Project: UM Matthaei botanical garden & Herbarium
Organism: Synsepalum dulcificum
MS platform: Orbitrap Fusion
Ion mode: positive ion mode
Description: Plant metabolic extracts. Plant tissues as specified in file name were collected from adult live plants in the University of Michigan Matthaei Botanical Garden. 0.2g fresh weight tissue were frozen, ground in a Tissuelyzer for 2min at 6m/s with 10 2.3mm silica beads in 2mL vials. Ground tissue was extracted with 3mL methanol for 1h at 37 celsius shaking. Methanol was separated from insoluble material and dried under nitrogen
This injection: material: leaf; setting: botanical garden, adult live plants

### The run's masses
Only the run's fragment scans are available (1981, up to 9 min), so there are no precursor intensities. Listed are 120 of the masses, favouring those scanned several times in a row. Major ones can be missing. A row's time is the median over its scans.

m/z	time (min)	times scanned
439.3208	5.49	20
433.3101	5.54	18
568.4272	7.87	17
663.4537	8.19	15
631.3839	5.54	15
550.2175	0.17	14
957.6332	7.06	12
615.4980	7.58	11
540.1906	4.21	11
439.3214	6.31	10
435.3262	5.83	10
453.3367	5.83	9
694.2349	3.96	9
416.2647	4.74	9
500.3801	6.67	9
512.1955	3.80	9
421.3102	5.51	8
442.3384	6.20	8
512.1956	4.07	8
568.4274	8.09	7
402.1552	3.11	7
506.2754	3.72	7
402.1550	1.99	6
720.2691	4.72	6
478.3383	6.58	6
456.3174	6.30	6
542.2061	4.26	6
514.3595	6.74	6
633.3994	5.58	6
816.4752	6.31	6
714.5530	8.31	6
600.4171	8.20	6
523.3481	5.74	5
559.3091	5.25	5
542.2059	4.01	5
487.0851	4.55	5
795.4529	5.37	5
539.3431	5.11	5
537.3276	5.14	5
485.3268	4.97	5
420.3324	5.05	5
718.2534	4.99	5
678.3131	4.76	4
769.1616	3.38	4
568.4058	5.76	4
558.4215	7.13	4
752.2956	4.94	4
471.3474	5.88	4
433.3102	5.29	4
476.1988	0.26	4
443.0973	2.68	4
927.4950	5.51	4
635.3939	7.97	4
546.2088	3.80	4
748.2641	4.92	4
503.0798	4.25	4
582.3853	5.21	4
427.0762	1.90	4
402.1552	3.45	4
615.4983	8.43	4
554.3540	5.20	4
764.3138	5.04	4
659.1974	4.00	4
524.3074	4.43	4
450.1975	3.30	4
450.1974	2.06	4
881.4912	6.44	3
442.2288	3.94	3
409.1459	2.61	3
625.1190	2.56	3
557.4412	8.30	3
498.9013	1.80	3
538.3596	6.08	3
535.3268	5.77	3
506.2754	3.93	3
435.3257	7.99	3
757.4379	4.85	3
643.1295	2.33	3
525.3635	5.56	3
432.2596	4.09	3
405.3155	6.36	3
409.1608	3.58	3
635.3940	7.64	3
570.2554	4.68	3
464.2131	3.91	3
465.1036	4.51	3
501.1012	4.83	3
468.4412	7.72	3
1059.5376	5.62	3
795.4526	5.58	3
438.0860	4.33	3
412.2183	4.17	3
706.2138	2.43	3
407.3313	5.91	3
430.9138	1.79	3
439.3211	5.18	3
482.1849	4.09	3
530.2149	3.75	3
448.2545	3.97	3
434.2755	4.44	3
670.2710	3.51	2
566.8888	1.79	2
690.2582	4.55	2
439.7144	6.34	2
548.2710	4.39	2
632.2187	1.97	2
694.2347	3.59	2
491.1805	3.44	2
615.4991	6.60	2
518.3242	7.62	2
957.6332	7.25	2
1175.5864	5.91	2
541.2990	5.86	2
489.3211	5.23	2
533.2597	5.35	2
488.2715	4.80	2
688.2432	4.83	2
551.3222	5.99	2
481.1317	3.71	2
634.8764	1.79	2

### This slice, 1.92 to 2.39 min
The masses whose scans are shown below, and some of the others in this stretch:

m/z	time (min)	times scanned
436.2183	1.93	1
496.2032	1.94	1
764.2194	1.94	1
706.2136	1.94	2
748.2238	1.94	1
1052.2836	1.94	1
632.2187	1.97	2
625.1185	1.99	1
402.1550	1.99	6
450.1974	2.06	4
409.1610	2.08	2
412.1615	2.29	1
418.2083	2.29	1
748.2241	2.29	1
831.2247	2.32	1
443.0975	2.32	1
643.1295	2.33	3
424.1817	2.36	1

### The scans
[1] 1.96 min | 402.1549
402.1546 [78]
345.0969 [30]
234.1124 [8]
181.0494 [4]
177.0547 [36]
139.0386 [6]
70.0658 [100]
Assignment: Tentative composition C21H24NO7+.
Chance of each structure for C21H23NO7 [M+H]+:
  Oc1cc(C2Oc3c(c(O)cc(O)c3C3CCN3C3CC3)CC2O)cc(O)c1O (in silico): 0.11
  other: 0.89
Assigned peaks:
  70.0658: C4H8N+
  139.0386: C7H7O3+
  177.0547: C10H9O3+
  181.0494: C9H9O4+
  234.1124: C13H16NO3+
  345.0969: C18H17O7+ (loss of C3H7N)
  402.1546: C21H24NO7+ (precursor)

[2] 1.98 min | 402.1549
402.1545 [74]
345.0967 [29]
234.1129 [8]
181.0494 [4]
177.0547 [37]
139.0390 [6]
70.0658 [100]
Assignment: Tentative composition C21H24NO7+.
Chance of each structure for C21H23NO7 [M+H]+:
  Oc1cc(C2Oc3c(c(O)cc(O)c3C3CCN3C3CC3)CC2O)cc(O)c1O (in silico): 0.11
  other: 0.89
Assigned peaks:
  70.0658: C4H8N+
  139.0390: C7H7O3+
  177.0547: C10H9O3+
  181.0494: C9H9O4+
  234.1129: C13H16NO3+
  345.0967: C18H17O7+ (loss of C3H7N)
  402.1545: C21H24NO7+ (precursor)

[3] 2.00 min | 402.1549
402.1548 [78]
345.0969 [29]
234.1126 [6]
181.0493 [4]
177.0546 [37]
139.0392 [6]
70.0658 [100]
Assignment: Tentative composition C21H24NO7+.
Chance of each structure for C21H23NO7 [M+H]+:
  Oc1cc(C2Oc3c(c(O)cc(O)c3C3CCN3C3CC3)CC2O)cc(O)c1O (in silico): 0.11
  other: 0.89
Assigned peaks:
  70.0658: C4H8N+
  139.0392: C7H7O3+
  177.0546: C10H9O3+
  234.1126: C13H16NO3+
  345.0969: C18H17O7+ (loss of C3H7N)
  402.1548: C21H24NO7+ (precursor)

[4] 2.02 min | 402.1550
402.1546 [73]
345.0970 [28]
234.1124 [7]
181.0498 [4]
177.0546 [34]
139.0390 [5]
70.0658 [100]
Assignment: Tentative composition C21H24NO7+.
Chance of each structure for C21H23NO7 [M+H]+:
  Oc1cc(C2Oc3c(c(O)cc(O)c3C3CCN3C3CC3)CC2O)cc(O)c1O (in silico): 0.11
  other: 0.89
Assigned peaks:
  70.0658: C4H8N+
  139.0390: C7H7O3+
  177.0546: C10H9O3+
  234.1124: C13H16NO3+
  345.0970: C18H17O7+ (loss of C3H7N)
  402.1546: C21H24NO7+ (precursor)

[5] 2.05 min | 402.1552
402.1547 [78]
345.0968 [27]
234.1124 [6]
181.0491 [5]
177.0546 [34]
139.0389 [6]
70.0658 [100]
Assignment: Tentative composition C21H24NO7+.
Chance of each structure for C21H23NO7 [M+H]+:
  Oc1cc(C2Oc3c(c(O)cc(O)c3C3CCN3C3CC3)CC2O)cc(O)c1O (in silico): 0.11
  other: 0.89
Assigned peaks:
  70.0658: C4H8N+
  139.0389: C7H7O3+
  177.0546: C10H9O3+
  181.0491: C9H9O4+
  234.1124: C13H16NO3+
  345.0968: C18H17O7+ (loss of C3H7N)
  402.1547: C21H24NO7+ (precursor)

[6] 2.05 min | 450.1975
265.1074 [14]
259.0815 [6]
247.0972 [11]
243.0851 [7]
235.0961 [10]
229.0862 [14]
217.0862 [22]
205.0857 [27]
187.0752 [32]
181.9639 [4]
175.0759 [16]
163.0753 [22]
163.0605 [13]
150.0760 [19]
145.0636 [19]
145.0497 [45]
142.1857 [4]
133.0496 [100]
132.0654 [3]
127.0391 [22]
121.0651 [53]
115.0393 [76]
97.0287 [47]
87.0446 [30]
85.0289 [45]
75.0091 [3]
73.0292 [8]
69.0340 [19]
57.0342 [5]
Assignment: [M+NH4]+ of C19H28O11: osmanthuside H, OCC1(O)COC(OCC2OC(OCCc3ccc(O)cc3)C(O)C(O)C2O)C1O, or an isomer much like it. Class: Phenols.
Assigned peaks:
  57.0342: C3H5O+
  69.0340: C4H5O+
  73.0292: C3H5O2+
  85.0289: C4H5O2+
  87.0446: C4H7O2+
  97.0287: C5H5O2+
  115.0393: C5H7O3+
  121.0651: C8H9O+
  127.0391: C6H7O3+
  133.0496: C5H9O4+
  145.0497: C6H9O4+
  150.0760: C5H12NO4+
  163.0605: C6H11O5+
  163.0753: C10H11O2+
  175.0759: C11H11O2+
  187.0752: C12H11O2+
  205.0857: C12H13O3+
  217.0862: C13H13O3+
  229.0862: C14H13O3+
  235.0961: C13H15O4+
  247.0972: C14H15O4+
  259.0815: C11H15O7+

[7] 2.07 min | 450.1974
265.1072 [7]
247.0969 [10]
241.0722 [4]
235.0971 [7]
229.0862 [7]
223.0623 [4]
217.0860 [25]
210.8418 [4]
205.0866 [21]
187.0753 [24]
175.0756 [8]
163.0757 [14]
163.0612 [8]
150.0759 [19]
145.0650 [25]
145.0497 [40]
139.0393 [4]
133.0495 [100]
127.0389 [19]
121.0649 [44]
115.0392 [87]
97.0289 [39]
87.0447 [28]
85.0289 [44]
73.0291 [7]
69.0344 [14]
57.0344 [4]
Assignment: [M+NH4]+ of C19H28O11: osmanthuside H, OCC1(O)COC(OCC2OC(OCCc3ccc(O)cc3)C(O)C(O)C2O)C1O, or an isomer much like it. Class: Phenols.
Assigned peaks:
  57.0344: C3H5O+
  69.0344: C4H5O+
  73.0291: C3H5O2+
  85.0289: C4H5O2+
  87.0447: C4H7O2+
  97.0289: C5H5O2+
  115.0392: C5H7O3+
  121.0649: C8H9O+
  127.0389: C6H7O3+
  133.0495: C5H9O4+
  139.0393: C7H7O3+
  145.0497: C6H9O4+
  145.0650: C10H9O+
  150.0759: C5H12NO4+
  163.0612: C6H11O5+
  163.0757: C10H11O2+
  175.0756: C11H11O2+
  187.0753: C12H11O2+
  205.0866: C12H13O3+
  217.0860: C13H13O3+
  229.0862: C14H13O3+
  235.0971: C13H15O4+
  247.0969: C14H15O4+

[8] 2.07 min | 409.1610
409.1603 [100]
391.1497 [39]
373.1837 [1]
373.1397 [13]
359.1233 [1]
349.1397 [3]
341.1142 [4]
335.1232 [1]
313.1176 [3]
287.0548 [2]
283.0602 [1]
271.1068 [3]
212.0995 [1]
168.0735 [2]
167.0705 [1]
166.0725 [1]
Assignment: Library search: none. No confident formula. Precursor loses H2O to 391.1497, 2 H2O to 373.1397.

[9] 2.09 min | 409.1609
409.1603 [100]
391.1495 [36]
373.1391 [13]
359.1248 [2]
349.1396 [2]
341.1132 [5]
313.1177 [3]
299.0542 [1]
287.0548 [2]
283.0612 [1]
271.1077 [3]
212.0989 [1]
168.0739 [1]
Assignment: Formula C19H24N2O8 ([M+H]+), rings plus double bonds: 9. No structure assigned.
Assigned peaks:
  271.1077: C15H15N2O3+
  313.1177: C17H17N2O4+
  341.1132: C18H17N2O5+
  349.1396: C17H21N2O6+ (loss of C2H4O2)
  359.1248: C18H19N2O6+
  373.1391: C19H21N2O6+ (loss of 2 H2O)
  391.1495: C19H23N2O7+ (loss of H2O)
  409.1603: C19H25N2O8+ (precursor)

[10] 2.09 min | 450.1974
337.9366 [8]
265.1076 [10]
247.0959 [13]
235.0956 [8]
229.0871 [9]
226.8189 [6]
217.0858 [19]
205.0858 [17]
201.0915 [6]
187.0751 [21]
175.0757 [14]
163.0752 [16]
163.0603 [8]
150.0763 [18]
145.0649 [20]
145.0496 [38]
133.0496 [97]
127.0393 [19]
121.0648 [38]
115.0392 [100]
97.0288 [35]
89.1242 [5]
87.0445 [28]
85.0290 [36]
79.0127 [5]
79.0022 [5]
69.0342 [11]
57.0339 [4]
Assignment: [M+NH4]+ of C19H28O11: osmanthuside H, OCC1(O)COC(OCC2OC(OCCc3ccc(O)cc3)C(O)C(O)C2O)C1O, or an isomer much like it. Class: Phenols.
Assigned peaks:
  57.0339: C3H5O+
  69.0342: C4H5O+
  85.0290: C4H5O2+
  87.0445: C4H7O2+
  97.0288: C5H5O2+
  115.0392: C5H7O3+
  121.0648: C8H9O+
  127.0393: C6H7O3+
  133.0496: C5H9O4+
  145.0496: C6H9O4+
  145.0649: C10H9O+
  150.0763: C5H12NO4+
  163.0603: C6H11O5+
  163.0752: C10H11O2+
  175.0757: C11H11O2+
  187.0751: C12H11O2+
  201.0915: C13H13O2+
  205.0858: C12H13O3+
  217.0858: C13H13O3+
  229.0871: C14H13O3+
  247.0959: C14H15O4+

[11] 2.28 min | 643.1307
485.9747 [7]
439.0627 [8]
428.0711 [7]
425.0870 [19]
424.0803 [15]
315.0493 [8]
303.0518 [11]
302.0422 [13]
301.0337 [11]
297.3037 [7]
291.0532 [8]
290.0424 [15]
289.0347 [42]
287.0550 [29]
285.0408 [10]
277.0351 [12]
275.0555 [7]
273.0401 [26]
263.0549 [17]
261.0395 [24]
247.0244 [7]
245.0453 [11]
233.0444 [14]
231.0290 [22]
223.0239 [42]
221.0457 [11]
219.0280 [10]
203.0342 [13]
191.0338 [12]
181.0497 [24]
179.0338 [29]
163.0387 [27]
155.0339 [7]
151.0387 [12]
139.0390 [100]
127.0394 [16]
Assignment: C30H27O16+; most likely C30H26O16 as [M+H]+. No structure assigned.
Assigned peaks:
  127.0394: C6H7O3+
  139.0390: C7H7O3+
  151.0387: C8H7O3+
  155.0339: C7H7O4+
  163.0387: C9H7O3+
  179.0338: C9H7O4+
  181.0497: C9H9O4+
  191.0338: C10H7O4+
  203.0342: C11H7O4+
  223.0239: C10H7O6+
  231.0290: C12H7O5+
  233.0444: C12H9O5+
  245.0453: C13H9O5+
  247.0244: C12H7O6+
  261.0395: C13H9O6+
  263.0549: C13H11O6+
  273.0401: C14H9O6+
  275.0555: C14H11O6+
  277.0351: C13H9O7+
  287.0550: C15H11O6+
  289.0347: C14H9O7+
  290.0424: C14H10O7+•
  301.0337: C15H9O7+
  302.0422: C15H10O7+•
  315.0493: C16H11O7+
  424.0803: C22H16O9+•
  425.0870: C22H17O9+

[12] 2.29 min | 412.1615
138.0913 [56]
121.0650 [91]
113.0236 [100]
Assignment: C19H26NO9+; most likely C19H25NO9 as [M+H]+. No structure assigned.
Assigned peaks:
  113.0236: C5H5O3+
  121.0650: C8H9O+
  138.0913: C8H12NO+

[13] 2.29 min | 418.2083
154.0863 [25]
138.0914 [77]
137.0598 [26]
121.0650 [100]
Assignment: Tentative composition C19H32NO9+. Another ion of the same compound would help confirm this.
Assigned peaks:
  121.0650: C8H9O+
  137.0598: C8H9O2+
  154.0863: C8H12NO2+

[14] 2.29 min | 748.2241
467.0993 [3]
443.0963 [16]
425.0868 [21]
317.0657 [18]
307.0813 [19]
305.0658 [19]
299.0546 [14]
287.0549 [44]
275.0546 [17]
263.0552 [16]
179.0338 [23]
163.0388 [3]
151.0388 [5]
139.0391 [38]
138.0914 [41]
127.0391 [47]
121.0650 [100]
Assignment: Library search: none. Formula candidates: C38H38NO15+ 0.58. If C38H38NO15+: assigned ions: 443.0963 C22H19O10+, 425.0868 C22H17O9+, 317.0657 C16H13O7+, 307.0813 C15H15O7+, 305.0658 C15H13O7+, 299.0546 C16H11O6+, 287.0549 C15H11O6+, 275.0546 C14H11O6+, 263.0552 C13H11O6+, 179.0338 C9H7O4+, 151.0388 C8H7O3+, 139.0391 C7H7O3+, 138.0914 C8H12NO+, 127.0391 C6H7O3+, 121.0650 C8H9O+.

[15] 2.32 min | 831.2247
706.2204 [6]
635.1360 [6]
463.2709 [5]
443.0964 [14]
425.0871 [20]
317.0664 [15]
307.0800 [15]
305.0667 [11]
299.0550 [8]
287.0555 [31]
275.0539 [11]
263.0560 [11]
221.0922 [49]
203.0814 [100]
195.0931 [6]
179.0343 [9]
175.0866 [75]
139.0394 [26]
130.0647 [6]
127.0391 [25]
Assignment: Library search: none. No confident formula. By mass alone: 139.0394 C7H7O3+, 130.0647 C9H8N+, 127.0391 C6H7O3+.

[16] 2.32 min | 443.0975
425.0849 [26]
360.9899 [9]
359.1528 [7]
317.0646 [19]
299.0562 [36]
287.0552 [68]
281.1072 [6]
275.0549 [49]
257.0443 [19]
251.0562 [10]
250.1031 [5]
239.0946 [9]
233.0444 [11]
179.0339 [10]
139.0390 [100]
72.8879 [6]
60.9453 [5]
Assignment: C22H19O10+; most likely C22H18O10 as [M+H]+. No structure assigned. Class: Flavonoids.
Chance of each structure for C22H18O10 [M+H]+:
  O=C(c1cc(O)c(O)c(O)c1)C1(c2cc(O)cc(O)c2)Oc2cc(O)cc(O)c2CC1O: 0.04
  O=C(O)c1ccc(O)c(O)c1C1Cc2c(O)cc(O)cc2OC1c1cc(O)c(O)c(O)c1: 0.03
  O=C1C=C2OC(C(=O)c3cc(O)c(O)c(O)c3)(c3cc(O)c(O)c(O)c3)CCC2=C(O)C1: 0.03
  other: 0.90
Assigned peaks:
  139.0390: C7H7O3+
  179.0339: C9H7O4+
  233.0444: C12H9O5+
  251.0562: C12H11O6+
  257.0443: C14H9O5+
  275.0549: C14H11O6+
  287.0552: C15H11O6+
  299.0562: C16H11O6+

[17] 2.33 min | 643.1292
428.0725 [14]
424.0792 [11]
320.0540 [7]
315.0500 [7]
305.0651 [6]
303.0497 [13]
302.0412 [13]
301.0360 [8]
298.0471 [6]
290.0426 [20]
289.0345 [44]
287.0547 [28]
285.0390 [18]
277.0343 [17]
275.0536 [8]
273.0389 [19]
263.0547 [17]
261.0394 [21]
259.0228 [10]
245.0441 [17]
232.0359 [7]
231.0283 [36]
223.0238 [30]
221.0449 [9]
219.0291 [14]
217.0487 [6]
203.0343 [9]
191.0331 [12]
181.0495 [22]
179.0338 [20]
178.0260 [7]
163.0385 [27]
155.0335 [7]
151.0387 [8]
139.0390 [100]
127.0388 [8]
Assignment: C30H27O16+; most likely C30H26O16 as [M+H]+. No structure assigned.
Assigned peaks:
  127.0388: C6H7O3+
  139.0390: C7H7O3+
  151.0387: C8H7O3+
  155.0335: C7H7O4+
  163.0385: C9H7O3+
  179.0338: C9H7O4+
  181.0495: C9H9O4+
  203.0343: C11H7O4+
  219.0291: C11H7O5+
  221.0449: C11H9O5+
  223.0238: C10H7O6+
  231.0283: C12H7O5+
  245.0441: C13H9O5+
  261.0394: C13H9O6+
  263.0547: C13H11O6+
  273.0389: C14H9O6+
  277.0343: C13H9O7+
  285.0390: C15H9O6+
  287.0547: C15H11O6+
  289.0345: C14H9O7+
  290.0426: C14H10O7+•
  303.0497: C15H11O7+
  305.0651: C15H13O7+
  315.0500: C16H11O7+
  424.0792: C22H16O9+•

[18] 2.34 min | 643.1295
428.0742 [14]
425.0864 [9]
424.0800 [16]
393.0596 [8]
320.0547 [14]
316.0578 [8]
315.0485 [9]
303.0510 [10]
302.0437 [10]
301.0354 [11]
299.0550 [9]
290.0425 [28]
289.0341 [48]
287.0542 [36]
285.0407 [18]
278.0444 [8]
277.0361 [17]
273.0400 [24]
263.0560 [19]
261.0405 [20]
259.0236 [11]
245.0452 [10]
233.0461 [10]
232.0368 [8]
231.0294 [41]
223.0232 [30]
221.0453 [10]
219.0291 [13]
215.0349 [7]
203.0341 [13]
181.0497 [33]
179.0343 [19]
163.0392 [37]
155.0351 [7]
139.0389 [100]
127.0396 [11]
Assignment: C30H27O16+; most likely C30H26O16 as [M+H]+. No structure assigned.
Assigned peaks:
  127.0396: C6H7O3+
  139.0389: C7H7O3+
  163.0392: C9H7O3+
  179.0343: C9H7O4+
  181.0497: C9H9O4+
  203.0341: C11H7O4+
  215.0349: C12H7O4+
  219.0291: C11H7O5+
  221.0453: C11H9O5+
  223.0232: C10H7O6+
  231.0294: C12H7O5+
  245.0452: C13H9O5+
  259.0236: C13H7O6+
  261.0405: C13H9O6+
  263.0560: C13H11O6+
  273.0400: C14H9O6+
  285.0407: C15H9O6+
  289.0341: C14H9O7+
  290.0425: C14H10O7+•
  299.0550: C16H11O6+
  301.0354: C15H9O7+
  303.0510: C15H11O7+
  393.0596: C21H13O8+
  424.0800: C22H16O9+•
  425.0864: C22H17O9+
  428.0742: C21H16O10+•

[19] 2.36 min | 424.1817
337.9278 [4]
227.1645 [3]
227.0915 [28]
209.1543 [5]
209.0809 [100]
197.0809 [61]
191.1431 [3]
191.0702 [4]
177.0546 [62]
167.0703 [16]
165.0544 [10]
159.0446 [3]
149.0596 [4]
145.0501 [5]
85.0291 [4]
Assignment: C17H30NO11+; most likely C17H26O11 as [M+NH4]+. No structure assigned.
Chance of each structure for C17H26O11 [M+NH4]+:
  COc1cc(C(O)C(O)CO)cc(OC)c1OC1OC(CO)C(O)C(O)C1O: 0.10
  other: 0.90
Assigned peaks:
  145.0501: C6H9O4+
  149.0596: C9H9O2+
  165.0544: C9H9O3+
  167.0703: C9H11O3+
  177.0546: C10H9O3+
  191.0702: C11H11O3+
  197.0809: C10H13O4+
  209.0809: C11H13O4+
  209.1543: C13H21O2+
  227.0915: C11H15O5+

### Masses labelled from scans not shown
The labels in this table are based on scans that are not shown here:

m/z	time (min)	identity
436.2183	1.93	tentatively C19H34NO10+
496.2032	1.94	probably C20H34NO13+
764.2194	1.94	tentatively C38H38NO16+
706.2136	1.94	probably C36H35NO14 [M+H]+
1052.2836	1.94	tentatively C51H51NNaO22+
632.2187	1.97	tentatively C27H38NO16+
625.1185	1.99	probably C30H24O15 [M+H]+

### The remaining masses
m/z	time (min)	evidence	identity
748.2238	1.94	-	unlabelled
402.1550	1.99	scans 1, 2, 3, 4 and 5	tentatively C21H24NO7+
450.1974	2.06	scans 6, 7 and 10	osmanthuside H or an isomer, C19H28O11 [M+NH4]+
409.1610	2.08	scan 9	probably C19H24N2O8 [M+H]+
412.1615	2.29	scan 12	probably C19H25NO9 [M+H]+
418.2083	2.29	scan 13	tentatively C19H32NO9+
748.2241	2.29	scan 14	unlabelled
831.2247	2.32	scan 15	unlabelled
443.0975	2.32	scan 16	probably C22H18O10 [M+H]+
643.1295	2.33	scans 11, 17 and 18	probably C30H26O16 [M+H]+
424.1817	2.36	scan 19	probably C17H26O11 [M+NH4]+